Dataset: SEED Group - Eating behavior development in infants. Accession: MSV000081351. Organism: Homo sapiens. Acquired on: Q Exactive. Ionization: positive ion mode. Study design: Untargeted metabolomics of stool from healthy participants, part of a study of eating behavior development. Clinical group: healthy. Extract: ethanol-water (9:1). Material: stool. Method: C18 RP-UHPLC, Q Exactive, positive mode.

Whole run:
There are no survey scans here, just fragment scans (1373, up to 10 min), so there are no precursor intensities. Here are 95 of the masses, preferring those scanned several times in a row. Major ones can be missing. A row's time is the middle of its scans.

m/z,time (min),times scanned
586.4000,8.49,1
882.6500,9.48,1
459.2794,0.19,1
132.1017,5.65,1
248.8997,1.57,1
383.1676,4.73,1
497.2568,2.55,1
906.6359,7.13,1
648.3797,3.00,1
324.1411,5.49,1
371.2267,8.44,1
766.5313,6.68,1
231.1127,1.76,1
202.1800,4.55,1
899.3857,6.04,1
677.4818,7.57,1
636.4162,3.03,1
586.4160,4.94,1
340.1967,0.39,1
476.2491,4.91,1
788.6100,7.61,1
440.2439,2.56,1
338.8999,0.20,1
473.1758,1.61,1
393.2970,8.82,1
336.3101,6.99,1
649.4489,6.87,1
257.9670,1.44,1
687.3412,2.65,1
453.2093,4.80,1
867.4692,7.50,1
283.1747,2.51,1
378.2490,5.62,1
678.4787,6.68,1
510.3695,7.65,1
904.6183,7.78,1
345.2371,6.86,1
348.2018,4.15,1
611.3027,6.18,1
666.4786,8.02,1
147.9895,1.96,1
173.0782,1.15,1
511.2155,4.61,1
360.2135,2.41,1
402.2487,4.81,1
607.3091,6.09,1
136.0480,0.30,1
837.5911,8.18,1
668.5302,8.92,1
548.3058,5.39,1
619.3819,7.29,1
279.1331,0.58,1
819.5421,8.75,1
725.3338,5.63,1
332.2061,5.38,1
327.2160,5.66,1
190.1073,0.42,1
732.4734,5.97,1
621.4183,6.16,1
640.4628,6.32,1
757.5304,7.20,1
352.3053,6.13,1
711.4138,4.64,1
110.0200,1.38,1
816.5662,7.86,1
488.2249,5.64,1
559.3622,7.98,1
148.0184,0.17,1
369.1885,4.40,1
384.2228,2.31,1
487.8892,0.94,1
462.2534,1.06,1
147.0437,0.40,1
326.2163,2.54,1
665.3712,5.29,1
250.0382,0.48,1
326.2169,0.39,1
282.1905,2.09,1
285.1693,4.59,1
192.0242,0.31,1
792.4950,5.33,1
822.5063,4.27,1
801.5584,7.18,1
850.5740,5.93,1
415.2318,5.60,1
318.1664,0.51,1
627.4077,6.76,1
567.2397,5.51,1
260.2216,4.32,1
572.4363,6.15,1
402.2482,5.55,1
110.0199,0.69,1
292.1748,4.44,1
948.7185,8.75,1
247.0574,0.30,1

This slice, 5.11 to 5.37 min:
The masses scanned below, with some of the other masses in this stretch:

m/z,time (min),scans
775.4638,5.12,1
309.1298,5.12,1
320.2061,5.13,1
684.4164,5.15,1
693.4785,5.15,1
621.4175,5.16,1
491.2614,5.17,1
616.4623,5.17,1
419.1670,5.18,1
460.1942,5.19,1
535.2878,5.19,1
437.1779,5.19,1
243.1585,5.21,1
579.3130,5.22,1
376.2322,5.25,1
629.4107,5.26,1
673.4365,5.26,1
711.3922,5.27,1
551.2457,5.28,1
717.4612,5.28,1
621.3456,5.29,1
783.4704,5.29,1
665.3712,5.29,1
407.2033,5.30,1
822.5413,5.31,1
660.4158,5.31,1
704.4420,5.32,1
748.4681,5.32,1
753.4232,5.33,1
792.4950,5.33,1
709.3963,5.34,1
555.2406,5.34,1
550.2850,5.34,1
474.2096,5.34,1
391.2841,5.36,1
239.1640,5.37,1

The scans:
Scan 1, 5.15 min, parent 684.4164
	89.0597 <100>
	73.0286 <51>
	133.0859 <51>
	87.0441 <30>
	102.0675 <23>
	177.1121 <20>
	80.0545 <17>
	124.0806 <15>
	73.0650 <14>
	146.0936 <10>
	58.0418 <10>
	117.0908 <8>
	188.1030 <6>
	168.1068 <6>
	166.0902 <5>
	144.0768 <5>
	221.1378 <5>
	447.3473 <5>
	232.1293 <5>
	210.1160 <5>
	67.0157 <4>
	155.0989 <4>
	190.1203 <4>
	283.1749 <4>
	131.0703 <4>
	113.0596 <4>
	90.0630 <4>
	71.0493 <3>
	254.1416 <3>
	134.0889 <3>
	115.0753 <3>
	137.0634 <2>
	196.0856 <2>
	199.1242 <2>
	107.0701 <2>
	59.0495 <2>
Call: Best ion formula, uncertain: C32H62NO14+. Confidence 0.52.
Annotated peaks:
- 283.1749: C12H27O7+
- 221.1378: C10H21O5+
- 117.0908: C6H13O2+
- 89.0597: C4H9O2+
- 87.0441: C4H7O2+
- 73.0650: C4H9O+
- 73.0286: C3H5O2+

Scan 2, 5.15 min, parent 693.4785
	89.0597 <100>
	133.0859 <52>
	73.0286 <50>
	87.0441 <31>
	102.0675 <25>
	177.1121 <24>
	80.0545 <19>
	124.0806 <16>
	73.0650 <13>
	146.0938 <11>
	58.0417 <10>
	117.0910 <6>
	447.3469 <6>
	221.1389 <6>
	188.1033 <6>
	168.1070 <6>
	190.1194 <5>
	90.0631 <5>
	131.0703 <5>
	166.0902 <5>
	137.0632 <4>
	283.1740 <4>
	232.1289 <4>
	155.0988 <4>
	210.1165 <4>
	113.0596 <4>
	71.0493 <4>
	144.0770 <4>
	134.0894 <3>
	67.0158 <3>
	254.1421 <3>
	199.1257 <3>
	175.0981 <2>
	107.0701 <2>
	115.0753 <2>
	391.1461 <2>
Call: Low-mass fragments fit 117.0910 C6H13O2+, 89.0597 C4H9O2+, 87.0441 C4H7O2+, 73.0650 C4H9O+, 73.0286 C3H5O2+. Commonly read as 89.0597 (polyethylene glycol unit), though other structures fit.

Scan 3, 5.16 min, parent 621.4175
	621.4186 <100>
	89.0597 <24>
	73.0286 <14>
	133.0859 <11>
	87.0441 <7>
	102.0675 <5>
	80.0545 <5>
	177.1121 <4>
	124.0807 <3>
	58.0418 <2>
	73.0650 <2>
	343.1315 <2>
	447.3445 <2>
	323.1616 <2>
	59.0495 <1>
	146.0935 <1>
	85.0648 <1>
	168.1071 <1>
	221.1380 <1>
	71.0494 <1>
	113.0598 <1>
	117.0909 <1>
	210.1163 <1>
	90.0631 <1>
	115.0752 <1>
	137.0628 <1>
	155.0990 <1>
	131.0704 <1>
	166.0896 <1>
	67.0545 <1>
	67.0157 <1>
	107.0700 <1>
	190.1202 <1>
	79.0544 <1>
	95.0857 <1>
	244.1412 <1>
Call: Tentatively PPG (10), CC(O)COC(C)COC(C)COC(C)COC(C)COC(C)COC(C)COC(C)COC(C)COC(C)CO (C30H62O11, [M+Na]+). Confidence 0.50. Class: Organooxygen compounds. Another ion of the same compound would help confirm this.
Annotated peaks:
- 621.4186: C30H62NaO11+ (precursor)
- 447.3445: C28H47O4+
- 221.1380: C10H21O5+
- 89.0597: C4H9O2+
- 87.0441: C4H7O2+
- 85.0648: C5H9O+
- 73.0650: C4H9O+
- 73.0286: C3H5O2+
- 59.0495: C3H7O+

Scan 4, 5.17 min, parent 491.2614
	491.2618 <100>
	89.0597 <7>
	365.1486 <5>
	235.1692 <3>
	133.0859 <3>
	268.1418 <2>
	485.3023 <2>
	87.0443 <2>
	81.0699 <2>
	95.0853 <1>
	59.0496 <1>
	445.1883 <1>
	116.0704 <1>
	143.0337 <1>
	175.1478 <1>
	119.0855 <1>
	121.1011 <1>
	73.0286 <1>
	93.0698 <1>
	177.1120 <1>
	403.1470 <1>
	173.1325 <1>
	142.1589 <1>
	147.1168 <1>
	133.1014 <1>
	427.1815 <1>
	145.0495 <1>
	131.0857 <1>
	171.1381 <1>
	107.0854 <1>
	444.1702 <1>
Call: Low-mass fragments fit 173.1325 C13H17+, 171.1381 C10H19O2+, 147.1168 C11H15+, 142.1589 C9H20N+, 131.0857 C10H11+, 121.1011 C9H13+, 119.0855 C9H11+, 116.0704 C5H10NO2+, 107.0854 C8H11+, 95.0853 C7H11+, 93.0698 C7H9+, 89.0597 C4H9O2+, 87.0443 C4H7O2+, 81.0699 C6H9+, 73.0286 C3H5O2+, 59.0496 C3H7O+. Commonly read as 89.0597 (polyethylene glycol unit), though other structures fit.

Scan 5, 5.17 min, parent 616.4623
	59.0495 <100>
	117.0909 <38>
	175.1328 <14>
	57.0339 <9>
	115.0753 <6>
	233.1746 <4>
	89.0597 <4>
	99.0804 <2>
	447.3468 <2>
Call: Comes out with scan 3, and together they fit one molecule, C30H62O11, as [M+Na]+ there and [M+NH4]+ here. Likely PPG (10), CC(O)COC(C)COC(C)COC(C)COC(C)COC(C)COC(C)COC(C)COC(C)COC(C)CO (C30H62O11, [M+NH4]+). Confidence 0.81.
Candidates for C30H62O11 [M+NH4]+, with the chance of each:
- PPG (10), CC(O)COC(C)COC(C)COC(C)COC(C)COC(C)COC(C)COC(C)COC(C)COC(C)CO: 81%
- CC(O)COC(C)COC(C)COC(C)COC(C)COCC(C)OCC(C)OCC(C)OCC(C)OCC(C)O: 6%
- none of these: 13%
Annotated peaks:
- 233.1746: C12H25O4+
- 175.1328: C9H19O3+
- 117.0909: C6H13O2+
- 115.0753: C6H11O2+
- 59.0495: C3H7O+
- 57.0339: C3H5O+

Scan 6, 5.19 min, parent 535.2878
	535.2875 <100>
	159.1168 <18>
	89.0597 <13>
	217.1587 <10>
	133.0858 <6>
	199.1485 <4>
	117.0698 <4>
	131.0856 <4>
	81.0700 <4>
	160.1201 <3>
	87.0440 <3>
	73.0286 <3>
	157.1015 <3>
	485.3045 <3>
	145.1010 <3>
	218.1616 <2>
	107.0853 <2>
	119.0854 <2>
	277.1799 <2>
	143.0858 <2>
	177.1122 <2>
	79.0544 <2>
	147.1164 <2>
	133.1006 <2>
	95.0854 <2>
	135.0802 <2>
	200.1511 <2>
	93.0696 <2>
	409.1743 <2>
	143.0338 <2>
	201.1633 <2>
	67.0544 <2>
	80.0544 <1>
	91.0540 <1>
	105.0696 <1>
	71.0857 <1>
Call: Low-mass fragments fit 159.1168 C12H15+, 157.1015 C12H13+, 147.1164 C11H15+, 145.1010 C11H13+, 143.0858 C11H11+, 131.0856 C10H11+, 119.0854 C9H11+, 117.0698 C9H9+, 107.0853 C8H11+, 105.0696 C8H9+, 95.0854 C7H11+, 93.0696 C7H9+, 91.0540 C7H7+, 89.0597 C4H9O2+, 87.0440 C4H7O2+, 81.0700 C6H9+, 79.0544 C6H7+, 73.0286 C3H5O2+, 71.0857 C5H11+, 67.0544 C5H7+. Commonly read as 89.0597 (polyethylene glycol unit), though other structures fit.

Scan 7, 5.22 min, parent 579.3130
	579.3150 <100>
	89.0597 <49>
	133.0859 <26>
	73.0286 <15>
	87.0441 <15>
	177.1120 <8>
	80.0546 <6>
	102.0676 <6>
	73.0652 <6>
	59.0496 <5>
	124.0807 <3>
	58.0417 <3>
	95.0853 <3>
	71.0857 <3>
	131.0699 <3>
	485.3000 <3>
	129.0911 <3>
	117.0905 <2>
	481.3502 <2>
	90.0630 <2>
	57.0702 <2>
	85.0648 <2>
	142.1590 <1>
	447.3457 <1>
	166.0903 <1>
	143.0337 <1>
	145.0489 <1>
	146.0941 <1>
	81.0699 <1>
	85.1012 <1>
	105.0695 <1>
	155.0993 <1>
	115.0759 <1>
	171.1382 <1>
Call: Best ion formula, uncertain: C26H52KO11+. Another ion of the same compound would help confirm this. Confidence 0.65.
Annotated peaks:
- 579.3150: C26H52KO11+ (precursor)
- 131.0699: C6H11O3+
- 129.0911: C7H13O2+
- 117.0905: C6H13O2+
- 95.0853: C7H11+
- 89.0597: C4H9O2+
- 87.0441: C4H7O2+
- 85.0648: C5H9O+
- 73.0652: C4H9O+
- 73.0286: C3H5O2+
- 71.0857: C5H11+
- 59.0496: C3H7O+
- 57.0702: C4H9+

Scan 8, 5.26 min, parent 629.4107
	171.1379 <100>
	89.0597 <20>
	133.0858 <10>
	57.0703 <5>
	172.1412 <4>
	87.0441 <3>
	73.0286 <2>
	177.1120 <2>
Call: Tentatively CCCCCCCC(=O)OCCOCCOCCOCCOCCOCCOCCOCCOCCOCCOCCO (C30H60O13, [M+H]+). Confidence 0.68.
Candidates for C30H60O13 [M+H]+, with the chance of each:
- CCCCCCCC(=O)OCCOCCOCCOCCOCCOCCOCCOCCOCCOCCOCCO: 68%
- CCCCC(CC)C(=O)OCCOCCOCCOCCOCCOCCOCCOCCOCCOCCOCCO: 7%
- none of these: 25%
Annotated peaks:
- 171.1379: C10H19O2+
- 89.0597: C4H9O2+
- 57.0703: C4H9+

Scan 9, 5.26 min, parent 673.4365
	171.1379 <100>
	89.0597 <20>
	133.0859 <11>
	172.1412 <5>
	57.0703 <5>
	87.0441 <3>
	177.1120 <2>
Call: Tentatively CCCCCCCC(=O)OCCOCCOCCOCCOCCOCCOCCOCCOCCOCCOCCOCCO (C32H64O14, [M+H]+). Confidence 0.69.
Candidates for C32H64O14 [M+H]+, with the chance of each:
- CCCCCCCC(=O)OCCOCCOCCOCCOCCOCCOCCOCCOCCOCCOCCOCCO: 69%
- CCCCC(CC)C(=O)OCCOCCOCCOCCOCCOCCOCCOCCOCCOCCOCCOCCO: 8%
- none of these: 23%
Annotated peaks:
- 171.1379: C10H19O2+
- 89.0597: C4H9O2+
- 57.0703: C4H9+

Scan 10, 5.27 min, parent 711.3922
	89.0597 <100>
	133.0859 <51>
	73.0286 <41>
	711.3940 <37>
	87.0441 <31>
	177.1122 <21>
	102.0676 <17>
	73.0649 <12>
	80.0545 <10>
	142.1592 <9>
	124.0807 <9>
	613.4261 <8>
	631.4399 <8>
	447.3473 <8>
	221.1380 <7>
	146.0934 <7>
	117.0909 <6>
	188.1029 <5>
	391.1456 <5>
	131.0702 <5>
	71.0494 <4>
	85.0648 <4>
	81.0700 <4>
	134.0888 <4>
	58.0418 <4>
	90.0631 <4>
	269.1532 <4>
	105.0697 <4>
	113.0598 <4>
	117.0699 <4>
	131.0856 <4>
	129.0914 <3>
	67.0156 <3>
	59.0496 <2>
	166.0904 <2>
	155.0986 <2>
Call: Elutes with scan 9, and the two masses fit one molecule, C32H64O14, as [M+H]+ there and [M+K]+ here. Tentatively CCCCCCCC(=O)OCCOCCOCCOCCOCCOCCOCCOCCOCCOCCOCCOCCO (C32H64O14, [M+K]+). Another ion of the same compound would help confirm this. Confidence 0.59.
Annotated peaks:
- 711.3940: C32H64KO14+ (precursor)
- 221.1380: C10H21O5+
- 131.0702: C6H11O3+
- 117.0909: C6H13O2+
- 89.0597: C4H9O2+
- 87.0441: C4H7O2+
- 85.0648: C5H9O+
- 81.0700: C6H9+
- 73.0649: C4H9O+
- 73.0286: C3H5O2+
- 71.0494: C4H7O+

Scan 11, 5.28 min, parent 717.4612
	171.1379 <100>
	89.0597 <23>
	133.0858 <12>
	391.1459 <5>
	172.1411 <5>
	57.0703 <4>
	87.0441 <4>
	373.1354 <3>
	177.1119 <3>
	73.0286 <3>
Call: Likely CCCCCCCC(=O)OCCOCCOCCOCCOCCOCCOCCOCCOCCOCCOCCOCCOCCO (C34H68O15, [M+H]+). Confidence 0.73.
Candidates for C34H68O15 [M+H]+, with the chance of each:
- CCCCCCCC(=O)OCCOCCOCCOCCOCCOCCOCCOCCOCCOCCOCCOCCOCCO: 73%
- none of these: 27%
Annotated peaks:
- 171.1379: C10H19O2+
- 89.0597: C4H9O2+
- 87.0441: C4H7O2+
- 57.0703: C4H9+

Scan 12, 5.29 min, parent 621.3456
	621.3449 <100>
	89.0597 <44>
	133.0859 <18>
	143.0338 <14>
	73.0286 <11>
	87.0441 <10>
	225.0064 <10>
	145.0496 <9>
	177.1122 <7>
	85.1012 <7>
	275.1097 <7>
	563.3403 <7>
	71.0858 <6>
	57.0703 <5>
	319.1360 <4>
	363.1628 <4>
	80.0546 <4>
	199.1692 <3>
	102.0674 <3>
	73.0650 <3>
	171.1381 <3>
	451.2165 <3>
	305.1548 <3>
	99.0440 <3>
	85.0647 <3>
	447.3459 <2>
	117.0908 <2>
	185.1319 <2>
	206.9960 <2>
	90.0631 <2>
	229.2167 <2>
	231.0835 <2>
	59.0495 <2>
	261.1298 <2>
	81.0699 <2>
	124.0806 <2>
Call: Best ion formula, uncertain: C28H54NaO13+. Confidence 0.67.
Candidates for C28H54O13 [M+Na]+, with the chance of each:
- CCCCCCCC(=O)OCCOCCOCCOCCOCCOCCOCCOCCOCCOCC(=O)O: 38%
- CCCCC(CC)C(=O)OCCOCCOCCOCCOCCOCCOCCOCCOCCOCC(=O)O: 9%
- none of these: 53%
Annotated peaks:
- 621.3449: C28H54NaO13+ (precursor)
- 447.3459: C26H48NaO4+
- 363.1628: C14H28NaO9+
- 319.1360: C12H24NaO8+
- 305.1548: C21H21O2+
- 275.1097: C10H20NaO7+
- 261.1298: C10H22NaO6+
- 231.0835: C8H16NaO6+
- 229.2167: C14H29O2+
- 199.1692: C12H23O2+
- 185.1319: C14H17+
- 171.1381: C10H19O2+
- 145.0496: C6H9O4+
- 143.0338: C6H7O4+
- 117.0908: C6H13O2+
- 99.0440: C5H7O2+
- 89.0597: C4H9O2+
- 87.0441: C4H7O2+
- 85.1012: C6H13+
- 85.0647: C5H9O+
- 81.0699: C6H9+
- 73.0650: C4H9O+
- 73.0286: C3H5O2+
- 71.0858: C5H11+
- 59.0495: C3H7O+
- 57.0703: C4H9+

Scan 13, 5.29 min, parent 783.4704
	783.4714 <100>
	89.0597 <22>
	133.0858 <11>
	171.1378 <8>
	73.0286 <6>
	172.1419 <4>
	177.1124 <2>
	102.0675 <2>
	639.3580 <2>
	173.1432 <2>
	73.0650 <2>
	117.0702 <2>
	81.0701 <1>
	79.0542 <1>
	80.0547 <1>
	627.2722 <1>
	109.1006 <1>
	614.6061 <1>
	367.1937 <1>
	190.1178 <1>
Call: Tentatively CCCCCCCC(=O)OCCOCCOCCOCCOCCOCCOCCOCCOCCOCCOCCOCCOCCOCCO (C36H72O16, [M+Na]+). Another ion of the same compound would help confirm this. Confidence 0.64.
Annotated peaks:
- 783.4714: C36H72NaO16+ (precursor)
- 639.3580: C28H56NaO14+
- 171.1378: C10H19O2+
- 117.0702: C9H9+
- 109.1006: C8H13+
- 89.0597: C4H9O2+
- 81.0701: C6H9+
- 79.0542: C6H7+
- 73.0650: C4H9O+
- 73.0286: C3H5O2+

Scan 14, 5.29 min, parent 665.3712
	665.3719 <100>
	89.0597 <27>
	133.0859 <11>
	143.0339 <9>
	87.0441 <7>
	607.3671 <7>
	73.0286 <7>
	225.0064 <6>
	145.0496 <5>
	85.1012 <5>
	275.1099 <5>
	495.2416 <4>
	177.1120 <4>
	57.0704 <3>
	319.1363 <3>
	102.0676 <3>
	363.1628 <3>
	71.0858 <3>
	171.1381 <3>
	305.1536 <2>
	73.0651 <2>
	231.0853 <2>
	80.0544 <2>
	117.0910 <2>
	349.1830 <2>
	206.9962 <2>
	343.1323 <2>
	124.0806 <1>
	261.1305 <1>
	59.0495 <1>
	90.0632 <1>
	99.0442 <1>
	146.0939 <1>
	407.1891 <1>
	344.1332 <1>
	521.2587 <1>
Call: C30H58NaO14+; most likely C30H58O14 as [M+Na]+. No structure assigned. Confidence 0.76.
Candidates for C30H58O14 [M+Na]+, with the chance of each:
- CCCCCCCC(=O)OCCOCCOCCOCCOCCOCCOCCOCCOCCOCCOCC(=O)O: 38%
- CCCCC(CC)C(=O)OCCOCCOCCOCCOCCOCCOCCOCCOCCOCCOCC(=O)O: 13%
- none of these: 49%
Annotated peaks:
- 665.3719: C30H58NaO14+ (precursor)
- 363.1628: C14H28NaO9+
- 349.1830: C14H30NaO8+
- 319.1363: C12H24NaO8+
- 305.1536: C21H21O2+
- 275.1099: C10H20NaO7+
- 261.1305: C10H22NaO6+
- 231.0853: C10H15O6+
- 171.1381: C10H19O2+
- 145.0496: C6H9O4+
- 143.0339: C6H7O4+
- 117.0910: C6H13O2+
- 99.0442: C5H7O2+
- 89.0597: C4H9O2+
- 87.0441: C4H7O2+
- 85.1012: C6H13+
- 73.0651: C4H9O+
- 73.0286: C3H5O2+
- 71.0858: C5H11+
- 59.0495: C3H7O+
- 57.0704: C4H9+

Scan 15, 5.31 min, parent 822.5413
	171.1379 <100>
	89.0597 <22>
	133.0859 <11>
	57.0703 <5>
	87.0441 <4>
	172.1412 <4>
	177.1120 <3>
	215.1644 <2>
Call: Likely CCCCCCCC(=O)OCCOCCOCCOCCOCCOCCOCCOCCOCCOCCOCCOCCOCCOCCOCCO (C38H76O17, [M+NH4]+). Confidence 0.73. Class: Fatty Acyls.
Candidates for C38H76O17 [M+NH4]+, with the chance of each:
- CCCCCCCC(=O)OCCOCCOCCOCCOCCOCCOCCOCCOCCOCCOCCOCCOCCOCCOCCO: 73%
- CCCCC(CC)C(=O)OCCOCCOCCOCCOCCOCCOCCOCCOCCOCCOCCOCCOCCOCCOCCO: 4%
- none of these: 23%
Annotated peaks:
- 171.1379: C10H19O2+
- 89.0597: C4H9O2+
- 57.0703: C4H9+

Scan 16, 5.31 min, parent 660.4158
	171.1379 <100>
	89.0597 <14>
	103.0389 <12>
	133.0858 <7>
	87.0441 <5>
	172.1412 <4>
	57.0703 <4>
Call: Appears at about the same time as scan 14, and together they fit one molecule, C30H58O14, as [M+Na]+ there and [M+NH4]+ here. Likely CCCCCCCC(=O)OCCOCCOCCOCCOCCOCCOCCOCCOCCOCCOCC(=O)O (C30H58O14, [M+NH4]+). Confidence 0.72.
Candidates for C30H58O14 [M+NH4]+, with the chance of each:
- CCCCCCCC(=O)OCCOCCOCCOCCOCCOCCOCCOCCOCCOCCOCC(=O)O: 72%
- none of these: 28%
Annotated peaks:
- 171.1379: C10H19O2+
- 103.0389: C4H7O3+
- 89.0597: C4H9O2+
- 87.0441: C4H7O2+

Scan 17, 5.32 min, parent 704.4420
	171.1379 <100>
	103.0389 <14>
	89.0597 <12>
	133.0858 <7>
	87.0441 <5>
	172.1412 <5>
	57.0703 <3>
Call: Tentatively CCCCCCCC(=O)OCCOCCOCCOCCOCCOCCOCCOCCOCCOCCOCCOCC(=O)O (C32H62O15, [M+NH4]+). Confidence 0.54.
Candidates for C32H62O15 [M+NH4]+, with the chance of each:
- CCCCCCCC(=O)OCCOCCOCCOCCOCCOCCOCCOCCOCCOCCOCCOCC(=O)O: 54%
- CCCCCCCC(=O)OCCOC(=O)COCCOCCOCCOCCOCCOCCOCCOCCOCCOCCO (in silico): 3%
- none of these: 43%
Annotated peaks:
- 171.1379: C10H19O2+
- 103.0389: C4H7O3+
- 89.0597: C4H9O2+
- 87.0441: C4H7O2+

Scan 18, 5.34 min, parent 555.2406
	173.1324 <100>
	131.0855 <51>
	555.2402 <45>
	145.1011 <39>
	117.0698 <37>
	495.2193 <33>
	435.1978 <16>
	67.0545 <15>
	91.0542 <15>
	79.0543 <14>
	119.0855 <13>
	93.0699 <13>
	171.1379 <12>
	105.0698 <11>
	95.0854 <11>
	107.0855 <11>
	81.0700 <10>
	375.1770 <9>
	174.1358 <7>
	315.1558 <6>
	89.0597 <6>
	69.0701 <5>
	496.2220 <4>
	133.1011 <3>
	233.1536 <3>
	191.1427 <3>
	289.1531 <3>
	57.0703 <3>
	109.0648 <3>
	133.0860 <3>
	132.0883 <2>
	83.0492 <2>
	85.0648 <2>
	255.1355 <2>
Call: C25H40NaO12+; most likely C25H40O12 as [M+Na]+. No structure assigned. Another ion of the same compound would help confirm this. Confidence 0.73.
Annotated peaks:
- 555.2402: C25H40NaO12+ (precursor)
- 495.2193: C23H36NaO10+ (C2H4O2 lost)
- 435.1978: C21H32NaO8+
- 375.1770: C19H28NaO6+
- 315.1558: C17H24NaO4+
- 173.1324: C13H17+
- 171.1379: C10H19O2+
- 145.1011: C11H13+
- 131.0855: C10H11+
- 119.0855: C9H11+
- 117.0698: C9H9+
- 107.0855: C8H11+
- 105.0698: C8H9+
- 95.0854: C7H11+
- 93.0699: C7H9+
- 91.0542: C7H7+
- 89.0597: C4H9O2+
- 81.0700: C6H9+
- 79.0543: C6H7+
- 69.0701: C5H9+
- 67.0545: C5H7+

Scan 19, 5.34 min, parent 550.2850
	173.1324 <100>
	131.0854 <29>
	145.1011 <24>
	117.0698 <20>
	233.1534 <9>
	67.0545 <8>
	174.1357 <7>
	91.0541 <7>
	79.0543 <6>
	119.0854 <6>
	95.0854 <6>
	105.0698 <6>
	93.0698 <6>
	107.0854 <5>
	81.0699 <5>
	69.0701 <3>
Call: Elutes with scan 18, and together they fit one molecule, C25H40O12, as [M+Na]+ there and [M+NH4]+ here. That would make the ion C25H44NO12+.
Annotated peaks:
- 233.1534: C15H21O2+
- 173.1324: C13H17+
- 145.1011: C11H13+
- 131.0854: C10H11+
- 119.0854: C9H11+
- 117.0698: C9H9+
- 107.0854: C8H11+
- 105.0698: C8H9+
- 95.0854: C7H11+
- 93.0698: C7H9+
- 91.0541: C7H7+
- 81.0699: C6H9+
- 79.0543: C6H7+
- 67.0545: C5H7+

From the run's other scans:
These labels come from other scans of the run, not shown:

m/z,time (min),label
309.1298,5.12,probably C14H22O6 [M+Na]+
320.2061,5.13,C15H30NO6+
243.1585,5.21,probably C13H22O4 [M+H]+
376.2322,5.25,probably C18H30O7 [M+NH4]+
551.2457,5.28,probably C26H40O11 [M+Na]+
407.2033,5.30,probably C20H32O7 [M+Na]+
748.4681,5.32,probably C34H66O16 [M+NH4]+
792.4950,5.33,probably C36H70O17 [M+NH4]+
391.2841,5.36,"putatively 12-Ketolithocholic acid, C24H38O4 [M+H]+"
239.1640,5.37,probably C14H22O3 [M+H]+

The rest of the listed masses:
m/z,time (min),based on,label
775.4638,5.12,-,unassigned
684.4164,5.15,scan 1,tentatively C32H62NO14+
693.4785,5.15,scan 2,unassigned
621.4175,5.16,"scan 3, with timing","probably [M+Na]+ of the molecule that gives 616.4623 (likely PPG (10)), usually a lab contaminant"
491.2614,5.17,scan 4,unassigned
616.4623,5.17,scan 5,"likely PPG (10), C30H62O11 [M+NH4]+, usually a lab contaminant"
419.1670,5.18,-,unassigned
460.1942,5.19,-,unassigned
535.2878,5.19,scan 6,unassigned
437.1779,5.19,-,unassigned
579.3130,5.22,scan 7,tentatively C26H52KO11+
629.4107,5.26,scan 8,"tentatively CCCCCCCC(=O)OCCOCCOCCOCCOCCOCCOCCOCCOCCOCCOCCO, C30H60O13 [M+H]+, usually a lab contaminant"
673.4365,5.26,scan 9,"tentatively CCCCCCCC(=O)OCCOCCOCCOCCOCCOCCOCCOCCOCCOCCOCCOCCO, C32H64O14 [M+H]+, usually a lab contaminant"
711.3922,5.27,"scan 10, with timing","probably [M+K]+ of the molecule that gives 673.4365 (C32H64O14), usually a lab contaminant"
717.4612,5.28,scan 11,"likely CCCCCCCC(=O)OCCOCCOCCOCCOCCOCCOCCOCCOCCOCCOCCOCCOCCO, C34H68O15 [M+H]+, usually a lab contaminant"
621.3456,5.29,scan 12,tentatively C28H54NaO13+
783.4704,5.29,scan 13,"tentatively CCCCCCCC(=O)OCCOCCOCCOCCOCCOCCOCCOCCOCCOCCOCCOCCOCCOCCO, C36H72O16 [M+Na]+, usually a lab contaminant"
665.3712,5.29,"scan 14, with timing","probably [M+Na]+ of the molecule that gives 660.4158 (C30H58O14), usually a lab contaminant"
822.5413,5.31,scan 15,"likely CCCCCCCC(=O)OCCOCCOCCOCCOCCOCCOCCOCCOCCOCCOCCOCCOCCOCCOCCO, C38H76O17 [M+NH4]+, usually a lab contaminant"
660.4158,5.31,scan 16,"likely CCCCCCCC(=O)OCCOCCOCCOCCOCCOCCOCCOCCOCCOCCOCC(=O)O, C30H58O14 [M+NH4]+, usually a lab contaminant"
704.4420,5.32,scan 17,"tentatively CCCCCCCC(=O)OCCOCCOCCOCCOCCOCCOCCOCCOCCOCCOCCOCC(=O)O, C32H62O15 [M+NH4]+, usually a lab contaminant"
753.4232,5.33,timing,probably [M+Na]+ of the molecule that gives 748.4681 (C34H66O16)
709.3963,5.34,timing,"probably [M+Na]+ of the molecule that gives 704.4420 (C32H62O15), usually a lab contaminant"
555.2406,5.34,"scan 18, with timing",probably [M+Na]+ of the molecule that gives 550.2850 (C25H40O12)
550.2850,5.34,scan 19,probably C25H40O12 [M+NH4]+
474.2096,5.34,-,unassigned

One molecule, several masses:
- At 5.17 min, 2 masses probably come from one molecule, likely PPG (10) (C30H62O11), usually a lab contaminant: 616.4623 [M+NH4]+ and 621.4175 [M+Na]+.
- At 5.26 min, 2 masses probably come from one molecule, tentatively CCCCCCCC(=O)OCCOCCOCCOCCOCCOCCOCCOCCOCCOCCOCCOCCO (C32H64O14), usually a lab contaminant: 673.4365 [M+H]+ and 711.3922 [M+K]+.
- At 5.31 min, 2 masses probably come from one molecule, likely CCCCCCCC(=O)OCCOCCOCCOCCOCCOCCOCCOCCOCCOCCOCC(=O)O (C30H58O14), usually a lab contaminant: 660.4158 [M+NH4]+ and 665.3712 [M+Na]+.
- At 5.32 min, 2 masses probably come from one molecule, tentatively CCCCCCCC(=O)OCCOCCOCCOCCOCCOCCOCCOCCOCCOCCOCCOCC(=O)O (C32H62O15), usually a lab contaminant: 704.4420 [M+NH4]+ and 709.3963 [M+Na]+.
- At 5.32 min, 2 masses probably come from one molecule, C34H66O16: 748.4681 [M+NH4]+ and 753.4232 [M+Na]+.
- At 5.34 min, 2 masses probably come from one molecule, C25H40O12: 550.2850 [M+NH4]+ and 555.2406 [M+Na]+.